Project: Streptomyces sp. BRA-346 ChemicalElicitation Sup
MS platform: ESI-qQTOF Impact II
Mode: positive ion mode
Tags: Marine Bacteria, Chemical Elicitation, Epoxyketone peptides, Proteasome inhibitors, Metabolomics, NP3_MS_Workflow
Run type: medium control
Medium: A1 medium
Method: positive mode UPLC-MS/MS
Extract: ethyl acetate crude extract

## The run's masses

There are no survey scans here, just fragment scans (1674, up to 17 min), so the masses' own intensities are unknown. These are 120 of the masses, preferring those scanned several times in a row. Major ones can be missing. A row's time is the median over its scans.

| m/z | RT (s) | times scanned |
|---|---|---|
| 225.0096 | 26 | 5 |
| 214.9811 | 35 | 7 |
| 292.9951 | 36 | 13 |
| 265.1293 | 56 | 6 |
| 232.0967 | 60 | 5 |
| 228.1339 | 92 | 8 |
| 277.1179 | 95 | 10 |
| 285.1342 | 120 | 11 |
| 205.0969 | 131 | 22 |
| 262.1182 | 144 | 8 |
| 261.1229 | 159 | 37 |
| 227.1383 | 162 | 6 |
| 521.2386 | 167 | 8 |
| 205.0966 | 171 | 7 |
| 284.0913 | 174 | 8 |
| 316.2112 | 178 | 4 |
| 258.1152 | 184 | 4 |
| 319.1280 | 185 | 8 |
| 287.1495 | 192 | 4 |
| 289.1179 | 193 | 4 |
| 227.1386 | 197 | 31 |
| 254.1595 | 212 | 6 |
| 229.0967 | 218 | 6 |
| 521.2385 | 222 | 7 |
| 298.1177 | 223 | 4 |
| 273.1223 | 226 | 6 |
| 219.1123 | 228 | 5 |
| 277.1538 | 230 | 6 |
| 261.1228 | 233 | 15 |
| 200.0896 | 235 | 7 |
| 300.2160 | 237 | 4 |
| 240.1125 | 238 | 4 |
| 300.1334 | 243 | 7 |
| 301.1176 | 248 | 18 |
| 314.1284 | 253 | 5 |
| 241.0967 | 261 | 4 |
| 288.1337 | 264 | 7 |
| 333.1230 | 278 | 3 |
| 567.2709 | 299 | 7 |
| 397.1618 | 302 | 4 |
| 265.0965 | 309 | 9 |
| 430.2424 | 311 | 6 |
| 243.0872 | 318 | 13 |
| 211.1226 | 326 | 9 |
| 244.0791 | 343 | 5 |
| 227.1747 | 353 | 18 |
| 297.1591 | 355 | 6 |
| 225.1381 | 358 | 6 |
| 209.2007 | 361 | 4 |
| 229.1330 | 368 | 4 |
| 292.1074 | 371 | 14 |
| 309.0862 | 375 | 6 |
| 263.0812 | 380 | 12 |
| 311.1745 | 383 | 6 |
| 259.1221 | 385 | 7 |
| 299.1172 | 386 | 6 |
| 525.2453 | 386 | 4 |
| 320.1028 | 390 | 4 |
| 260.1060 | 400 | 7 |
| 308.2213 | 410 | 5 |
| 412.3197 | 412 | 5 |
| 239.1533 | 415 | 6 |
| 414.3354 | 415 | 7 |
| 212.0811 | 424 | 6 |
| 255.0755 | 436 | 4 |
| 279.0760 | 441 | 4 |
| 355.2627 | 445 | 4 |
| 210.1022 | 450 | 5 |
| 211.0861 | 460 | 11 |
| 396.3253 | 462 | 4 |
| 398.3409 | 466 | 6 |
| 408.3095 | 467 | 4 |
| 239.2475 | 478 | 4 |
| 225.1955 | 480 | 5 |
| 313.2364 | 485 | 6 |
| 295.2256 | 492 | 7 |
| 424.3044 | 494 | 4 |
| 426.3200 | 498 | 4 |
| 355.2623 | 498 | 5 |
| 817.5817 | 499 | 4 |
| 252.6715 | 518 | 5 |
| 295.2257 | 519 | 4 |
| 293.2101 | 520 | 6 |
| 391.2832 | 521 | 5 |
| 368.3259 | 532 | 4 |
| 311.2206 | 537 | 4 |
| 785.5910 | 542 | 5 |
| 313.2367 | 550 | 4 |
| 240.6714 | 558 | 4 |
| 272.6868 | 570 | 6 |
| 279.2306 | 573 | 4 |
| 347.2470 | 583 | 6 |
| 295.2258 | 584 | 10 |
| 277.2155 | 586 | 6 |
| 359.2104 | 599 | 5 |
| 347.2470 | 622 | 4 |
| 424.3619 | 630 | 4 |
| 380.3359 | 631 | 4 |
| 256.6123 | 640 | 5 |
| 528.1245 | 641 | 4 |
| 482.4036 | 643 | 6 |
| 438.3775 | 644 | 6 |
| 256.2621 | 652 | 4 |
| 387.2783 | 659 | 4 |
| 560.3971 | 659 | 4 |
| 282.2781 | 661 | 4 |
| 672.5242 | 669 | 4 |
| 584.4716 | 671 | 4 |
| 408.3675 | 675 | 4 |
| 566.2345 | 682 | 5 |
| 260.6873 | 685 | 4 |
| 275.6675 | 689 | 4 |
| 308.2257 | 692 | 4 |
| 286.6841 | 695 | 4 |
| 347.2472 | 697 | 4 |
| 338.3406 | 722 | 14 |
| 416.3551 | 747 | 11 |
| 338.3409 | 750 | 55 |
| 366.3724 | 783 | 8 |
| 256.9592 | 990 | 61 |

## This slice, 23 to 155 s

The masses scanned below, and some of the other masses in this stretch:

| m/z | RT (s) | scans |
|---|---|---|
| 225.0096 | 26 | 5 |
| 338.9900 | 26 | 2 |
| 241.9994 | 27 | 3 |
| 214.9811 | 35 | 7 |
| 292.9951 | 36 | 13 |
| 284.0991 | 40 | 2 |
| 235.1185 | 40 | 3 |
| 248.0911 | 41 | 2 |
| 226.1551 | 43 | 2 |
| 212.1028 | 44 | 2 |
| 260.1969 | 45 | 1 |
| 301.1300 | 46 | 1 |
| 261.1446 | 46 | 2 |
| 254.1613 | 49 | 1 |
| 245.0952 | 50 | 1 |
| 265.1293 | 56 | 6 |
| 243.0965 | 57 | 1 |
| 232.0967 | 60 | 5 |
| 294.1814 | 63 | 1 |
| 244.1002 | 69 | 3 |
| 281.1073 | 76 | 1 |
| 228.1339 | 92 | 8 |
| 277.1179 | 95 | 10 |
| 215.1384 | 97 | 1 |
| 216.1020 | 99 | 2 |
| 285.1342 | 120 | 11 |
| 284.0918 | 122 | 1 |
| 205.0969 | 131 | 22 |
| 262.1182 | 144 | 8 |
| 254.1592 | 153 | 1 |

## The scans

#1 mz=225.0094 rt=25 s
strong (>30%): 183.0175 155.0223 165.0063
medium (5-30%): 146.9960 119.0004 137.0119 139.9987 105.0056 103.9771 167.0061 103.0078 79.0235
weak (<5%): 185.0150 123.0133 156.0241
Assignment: Best ion formula, uncertain: C7H10KN2O2S+. This spectrum alone may not be enough to confirm it.

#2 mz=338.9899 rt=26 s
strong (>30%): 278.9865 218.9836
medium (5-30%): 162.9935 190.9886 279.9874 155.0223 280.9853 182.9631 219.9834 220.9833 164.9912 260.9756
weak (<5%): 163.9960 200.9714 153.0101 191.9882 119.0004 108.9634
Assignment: Likely inorganic or metal-containing ion.

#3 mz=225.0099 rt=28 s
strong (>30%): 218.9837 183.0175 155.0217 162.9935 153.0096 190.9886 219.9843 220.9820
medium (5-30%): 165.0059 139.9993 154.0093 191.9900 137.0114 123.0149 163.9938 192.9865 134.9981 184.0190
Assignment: Best ion formula, uncertain: C7H10KN2O2S+. This scan alone may not settle the call. Some main peaks are unassigned, so the spectrum may be mixed.

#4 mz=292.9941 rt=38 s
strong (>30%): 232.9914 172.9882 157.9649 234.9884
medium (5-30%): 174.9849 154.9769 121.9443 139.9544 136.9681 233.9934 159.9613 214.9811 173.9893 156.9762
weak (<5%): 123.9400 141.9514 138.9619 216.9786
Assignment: Likely inorganic or metal-containing ion.

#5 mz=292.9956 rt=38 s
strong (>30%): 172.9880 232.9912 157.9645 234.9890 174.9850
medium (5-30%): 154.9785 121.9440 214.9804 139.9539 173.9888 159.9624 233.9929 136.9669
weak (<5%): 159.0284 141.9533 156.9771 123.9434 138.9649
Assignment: Likely inorganic or metal-containing ion.

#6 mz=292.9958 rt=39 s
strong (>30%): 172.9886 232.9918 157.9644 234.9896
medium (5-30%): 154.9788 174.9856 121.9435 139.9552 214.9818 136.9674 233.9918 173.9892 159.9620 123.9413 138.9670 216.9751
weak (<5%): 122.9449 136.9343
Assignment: Likely inorganic or metal-containing ion.

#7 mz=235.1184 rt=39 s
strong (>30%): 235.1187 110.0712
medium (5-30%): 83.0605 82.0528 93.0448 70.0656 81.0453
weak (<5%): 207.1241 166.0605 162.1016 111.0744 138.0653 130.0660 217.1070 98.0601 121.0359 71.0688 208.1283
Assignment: Cyclo(his-pro), C11H14N4O2, [M+H]+, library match (level 2). SMILES O=C1NC(Cc2cnc[nH]2)C(=O)N2CCCC12 Stereochemistry is not determined. Belongs to Organic acids and derivatives / Carboxylic acids and derivatives.
Peak assignments: 70.0656 = C4H8N+ pyrrolinium (proline/pyrrolidine immonium); 81.0453 = C4H5N2+; 83.0605 = C4H7N2+; 93.0448 = C5H5N2+; 98.0601 = C5H8NO+; 110.0712 = C5H8N3+ histidine immonium; 138.0653 = C6H8N3O+ (loss of C5H7NO); 162.1016 = C9H12N3+ (loss of C2H3NO2); 166.0605 = C7H8N3O2+ (loss of C4H7N); 207.1241 = C10H15N4O+ (loss of CO); 217.1070 = C11H13N4O+ (loss of H2O); 235.1187 = C11H15N4O2+ precursor

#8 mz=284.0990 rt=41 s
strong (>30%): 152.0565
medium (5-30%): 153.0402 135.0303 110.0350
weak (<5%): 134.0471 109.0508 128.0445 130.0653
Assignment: Likely formula C10H13N5O5 ([M+H]+, ion C10H14N5O5+). Class: Purine nucleosides.
Peak assignments: 110.0350 = C4H4N3O+; 135.0303 = C5H3N4O+; 152.0565 = C5H6N5O+; 153.0402 = C5H5N4O2+
Candidates for C10H13N5O5 [M+H]+, with the chance of each: Guanosine, Nc1nc2c(ncn2C2OC(CO)C(O)C2O)c(=O)[nH]1 (43%); none of these (57%)

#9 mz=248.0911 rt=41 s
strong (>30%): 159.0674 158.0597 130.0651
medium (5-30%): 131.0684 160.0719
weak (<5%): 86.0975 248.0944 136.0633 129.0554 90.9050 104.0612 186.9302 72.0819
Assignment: Likely formula C13H13NO4 ([M+H]+, ion C13H14NO4+).
Peak assignments: 130.0651 = C9H8N+; 158.0597 = C10H8NO+ (loss of C3H6O3); 159.0674 = C10H9NO+•
Candidates for C13H13NO4 [M+H]+, with the chance of each: methyl 2,3-dihydroxy-3-quinolin-4-ylpropanoate, COC(=O)C(O)C(O)c1ccnc2ccccc12 (12%); methyl 2,3-dihydroxy-3-quinolin-6-ylpropanoate, COC(=O)C(O)C(O)c1ccc2ncccc2c1 (4%); none of these (84%)

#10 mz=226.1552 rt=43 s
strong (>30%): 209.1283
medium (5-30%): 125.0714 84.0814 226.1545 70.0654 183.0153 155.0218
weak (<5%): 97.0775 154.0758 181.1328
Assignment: Best ion formula, uncertain: C11H20N3O2+. This spectrum alone may not be enough to confirm it.
Peak assignments: 70.0654 = C4H8N+; 84.0814 = C5H10N+; 125.0714 = C6H9N2O+; 209.1283 = C11H17N2O2+ (loss of NH3); 226.1545 = C11H20N3O2+ precursor
Candidates for C11H19N3O2 [M+H]+, with the chance of each: NCCCCC1NC(=O)C2CCCN2C1=O (14%); none of these (86%)

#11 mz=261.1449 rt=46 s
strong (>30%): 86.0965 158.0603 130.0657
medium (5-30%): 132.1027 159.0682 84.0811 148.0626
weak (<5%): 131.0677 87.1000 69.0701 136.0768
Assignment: Best ion formula, uncertain: C11H21N2O5+. This scan alone may not settle the call.
Peak assignments: 84.0811 = C5H10N+; 86.0965 = C5H12N+; 130.0657 = C9H8N+; 158.0603 = C10H8NO+; 159.0682 = C10H9NO+•

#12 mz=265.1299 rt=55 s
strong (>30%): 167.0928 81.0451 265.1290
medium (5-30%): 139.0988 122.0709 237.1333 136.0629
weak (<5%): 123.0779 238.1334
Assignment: Likely formula C12H16N4O3 ([M+H]+, ion C12H17N4O3+).
Peak assignments: 81.0451 = C4H5N2+; 122.0709 = C6H8N3+; 167.0928 = C7H11N4O+ (loss of C5H6O2); 237.1333 = C11H17N4O2+ (loss of CO); 265.1290 = C12H17N4O3+ precursor

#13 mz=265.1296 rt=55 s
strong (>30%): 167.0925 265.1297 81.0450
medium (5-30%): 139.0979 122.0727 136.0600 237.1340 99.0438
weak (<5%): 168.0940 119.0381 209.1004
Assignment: Likely formula C12H16N4O3 ([M+H]+, ion C12H17N4O3+).
Peak assignments: 81.0450 = C4H5N2+; 99.0438 = C5H7O2+; 122.0727 = C8H10O+•; 139.0979 = C6H11N4+; 167.0925 = C7H11N4O+ (loss of C5H6O2); 237.1340 = C11H17N4O2+ (loss of CO); 265.1297 = C12H17N4O3+ precursor

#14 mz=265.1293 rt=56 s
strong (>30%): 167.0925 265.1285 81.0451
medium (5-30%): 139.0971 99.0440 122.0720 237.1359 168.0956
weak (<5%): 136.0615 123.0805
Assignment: Likely formula C12H16N4O3 ([M+H]+, ion C12H17N4O3+).
Peak assignments: 81.0451 = C4H5N2+; 99.0440 = C5H7O2+; 139.0971 = C6H11N4+; 167.0925 = C7H11N4O+ (loss of C5H6O2); 265.1285 = C12H17N4O3+ precursor

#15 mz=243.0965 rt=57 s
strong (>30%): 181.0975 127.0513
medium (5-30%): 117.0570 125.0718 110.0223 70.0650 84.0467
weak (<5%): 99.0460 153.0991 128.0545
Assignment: Likely formula C10H14N2O5 ([M+H]+, ion C10H15N2O5+).
Peak assignments: 70.0650 = C4H8N+; 117.0570 = C8H7N+•; 181.0975 = C9H13N2O2+ (loss of CH2O3)
Candidates for C10H14N2O5 [M+H]+, with the chance of each: Thymidine, Cc1cn(C2CC(O)C(CO)O2)c(=O)[nH]c1=O (46%); Cc1cn(CC2COC(CO)O2)c(=O)[nH]c1=O (6%); none of these (48%)

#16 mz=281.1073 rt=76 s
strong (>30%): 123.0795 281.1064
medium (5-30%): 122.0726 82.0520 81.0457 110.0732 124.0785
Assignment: [M+H]+ of C12H16N4O2S; best candidate, uncertain: Cc1ncc(Cn2c(C)c(CCO)sc2=O)c(N)n1.
Peak assignments: 122.0726 = C8H10O+•; 123.0795 = C8H11O+; 281.1064 = C12H17N4O2S+ precursor
Candidates for C12H16N4O2S [M+H]+, with the chance of each: Cc1ncc(Cn2c(C)c(CCO)sc2=O)c(N)n1 (66%); none of these (34%)

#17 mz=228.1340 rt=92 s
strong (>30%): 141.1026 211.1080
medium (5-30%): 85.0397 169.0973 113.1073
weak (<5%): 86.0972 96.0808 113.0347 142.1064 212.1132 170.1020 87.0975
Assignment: Likely formula C10H17N3O3 ([M+H]+, ion C10H18N3O3+). Class: Carboxylic acids and derivatives.
Peak assignments: 85.0397 = C3H5N2O+; 96.0808 = C6H10N+; 113.1073 = C6H13N2+; 141.1026 = C7H13N2O+ (loss of C3H5NO2); 169.0973 = C8H13N2O2+ (loss of C2H5NO); 211.1080 = C10H15N2O3+ (loss of NH3)
Candidates for C10H17N3O3 [M+H]+, with the chance of each: Cordycedipeptide A, CCC(C)C1NC(=O)C(CC(N)=O)NC1=O (39%); CC(C)CC1NC(=O)C(CC(N)=O)NC1=O (20%); none of these (41%)

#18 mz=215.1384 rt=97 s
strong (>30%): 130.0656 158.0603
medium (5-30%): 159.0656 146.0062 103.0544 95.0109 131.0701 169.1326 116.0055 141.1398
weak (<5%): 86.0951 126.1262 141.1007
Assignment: Best ion formula, uncertain: C10H19N2O3+. This spectrum alone may not be enough to confirm it. Some main peaks are unassigned, so the spectrum may be mixed.

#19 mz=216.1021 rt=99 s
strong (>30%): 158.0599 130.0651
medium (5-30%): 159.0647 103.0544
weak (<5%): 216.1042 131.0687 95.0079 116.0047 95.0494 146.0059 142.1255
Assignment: Likely formula C13H13NO2 ([M+H]+, ion C13H14NO2+).
Peak assignments: 103.0544 = C8H7+; 130.0651 = C9H8N+ (loss of C4H6O2); 158.0599 = C10H8NO+ (loss of C3H6O)

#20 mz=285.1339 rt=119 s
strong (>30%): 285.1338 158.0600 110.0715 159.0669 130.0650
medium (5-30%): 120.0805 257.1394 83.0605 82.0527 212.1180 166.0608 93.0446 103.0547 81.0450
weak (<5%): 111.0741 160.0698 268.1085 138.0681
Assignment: Tentatively CYCLO(-HIS-PHE), O=C1NC(Cc2cnc[nH]2)C(=O)NC1Cc1ccccc1 or a related isomer (C15H16N4O2, [M+H]+).
Peak assignments: 81.0450 = C4H5N2+; 83.0605 = C4H7N2+; 93.0446 = C5H5N2+; 103.0547 = C8H7+; 110.0715 = C5H8N3+; 120.0805 = C8H10N+; 130.0650 = C9H8N+; 158.0600 = C10H8NO+; 159.0669 = C8H7N4+; 166.0608 = C7H8N3O2+; 212.1180 = C13H14N3+ (loss of C2H3NO2); 257.1394 = C14H17N4O+ (loss of CO); 285.1338 = C15H17N4O2+ precursor

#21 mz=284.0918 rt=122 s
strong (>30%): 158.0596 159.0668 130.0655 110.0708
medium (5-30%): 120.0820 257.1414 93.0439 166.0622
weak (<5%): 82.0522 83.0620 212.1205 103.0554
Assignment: Likely formula C16H13NO4 ([M+H]+, ion C16H14NO4+).
Peak assignments: 130.0655 = C9H8N+; 158.0596 = C10H8NO+; 159.0668 = C10H9NO+•

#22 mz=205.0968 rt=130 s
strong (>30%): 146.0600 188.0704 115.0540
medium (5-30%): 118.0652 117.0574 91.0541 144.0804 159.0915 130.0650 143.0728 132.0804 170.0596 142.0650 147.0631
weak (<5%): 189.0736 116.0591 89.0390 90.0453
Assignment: Neutral formula C11H12N2O2 ([M+H]+); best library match Tryptophan, SMILES NC(Cc1c[nH]c2ccccc12)C(=O)O. (Organoheterocyclic compounds > Indoles and derivatives).
Peak assignments: 91.0541 = C7H7+; 115.0540 = C9H7+ (loss of C2H6N2O2); 117.0574 = C8H7N+•; 118.0652 = C8H8N+ (loss of C3H5NO2); 130.0650 = C9H8N+ indolylmethyl (quinolinium); 132.0804 = C9H10N+ (loss of C2H3NO2); 142.0650 = C10H8N+ (loss of CH5NO2); 143.0728 = C10H9N+•; 144.0804 = C10H10N+ (loss of CH3NO2); 146.0600 = C9H8NO+ (loss of C2H5NO); 159.0915 = C10H11N2+ tryptophan immonium; 170.0596 = C11H8NO+ (loss of H2O + NH3); 188.0704 = C11H10NO2+ (loss of NH3)

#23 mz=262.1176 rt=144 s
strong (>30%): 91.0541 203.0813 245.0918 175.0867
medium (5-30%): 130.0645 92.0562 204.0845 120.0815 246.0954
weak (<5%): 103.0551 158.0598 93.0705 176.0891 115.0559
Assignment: Likely formula C13H15N3O3 ([M+H]+, ion C13H16N3O3+).
Peak assignments: 91.0541 = C7H7+; 130.0645 = C9H8N+; 175.0867 = C10H11N2O+ (loss of C3H5NO2); 203.0813 = C11H11N2O2+ (loss of C2H5NO); 245.0918 = C13H13N2O3+ (loss of NH3)
Candidates for C13H15N3O3 [M+H]+, with the chance of each: 2-[(2S,5S)-5-benzyl-3,6-dioxopiperazin-2-yl]acetamide, NC(=O)CC1NC(=O)C(Cc2ccccc2)NC1=O (in silico) (21%); none of these (79%)

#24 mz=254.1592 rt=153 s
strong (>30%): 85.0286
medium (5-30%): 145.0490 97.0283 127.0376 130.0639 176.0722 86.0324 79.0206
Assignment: Ranked ion formulas (unconfirmed): C10H24NO6+ 0.39.

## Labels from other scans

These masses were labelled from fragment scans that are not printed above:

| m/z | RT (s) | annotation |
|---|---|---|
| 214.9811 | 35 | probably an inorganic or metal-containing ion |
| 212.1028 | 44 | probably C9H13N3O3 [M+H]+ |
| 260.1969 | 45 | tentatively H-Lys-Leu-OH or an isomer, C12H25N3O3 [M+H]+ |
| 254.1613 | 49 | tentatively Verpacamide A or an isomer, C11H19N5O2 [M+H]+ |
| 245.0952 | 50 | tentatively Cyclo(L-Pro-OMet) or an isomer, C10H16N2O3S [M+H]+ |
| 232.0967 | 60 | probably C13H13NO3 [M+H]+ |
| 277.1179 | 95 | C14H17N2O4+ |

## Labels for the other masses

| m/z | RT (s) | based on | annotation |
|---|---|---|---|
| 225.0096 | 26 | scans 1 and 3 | tentatively C7H10KN2O2S+ |
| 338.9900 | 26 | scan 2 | probably an inorganic or metal-containing ion |
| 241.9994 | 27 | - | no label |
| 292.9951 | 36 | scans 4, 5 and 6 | probably an inorganic or metal-containing ion |
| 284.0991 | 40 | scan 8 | probably C10H13N5O5 [M+H]+ |
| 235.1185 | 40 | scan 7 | putatively Cyclo(his-pro), C11H14N4O2 [M+H]+ |
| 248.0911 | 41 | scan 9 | probably C13H13NO4 [M+H]+ |
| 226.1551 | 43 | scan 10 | tentatively C11H20N3O2+ |
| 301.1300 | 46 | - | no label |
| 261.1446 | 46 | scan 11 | tentatively C11H21N2O5+ |
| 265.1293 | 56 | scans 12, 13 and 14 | probably C12H16N4O3 [M+H]+ |
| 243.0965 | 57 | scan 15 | probably C10H14N2O5 [M+H]+ |
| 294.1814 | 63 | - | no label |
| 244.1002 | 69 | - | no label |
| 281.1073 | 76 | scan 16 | tentatively Cc1ncc(Cn2c(C)c(CCO)sc2=O)c(N)n1, C12H16N4O2S [M+H]+ |
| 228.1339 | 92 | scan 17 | probably C10H17N3O3 [M+H]+ |
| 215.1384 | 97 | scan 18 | tentatively C10H19N2O3+ (the spectrum may be mixed) |
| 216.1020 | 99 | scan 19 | probably C13H13NO2 [M+H]+ |
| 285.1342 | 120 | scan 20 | tentatively CYCLO(-HIS-PHE) or an isomer, C15H16N4O2 [M+H]+ |
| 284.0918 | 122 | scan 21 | probably C16H13NO4 [M+H]+ |
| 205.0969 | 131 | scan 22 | putatively Tryptophan, C11H12N2O2 [M+H]+ |
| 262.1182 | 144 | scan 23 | probably C13H15N3O3 [M+H]+ |
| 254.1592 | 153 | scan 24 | no label |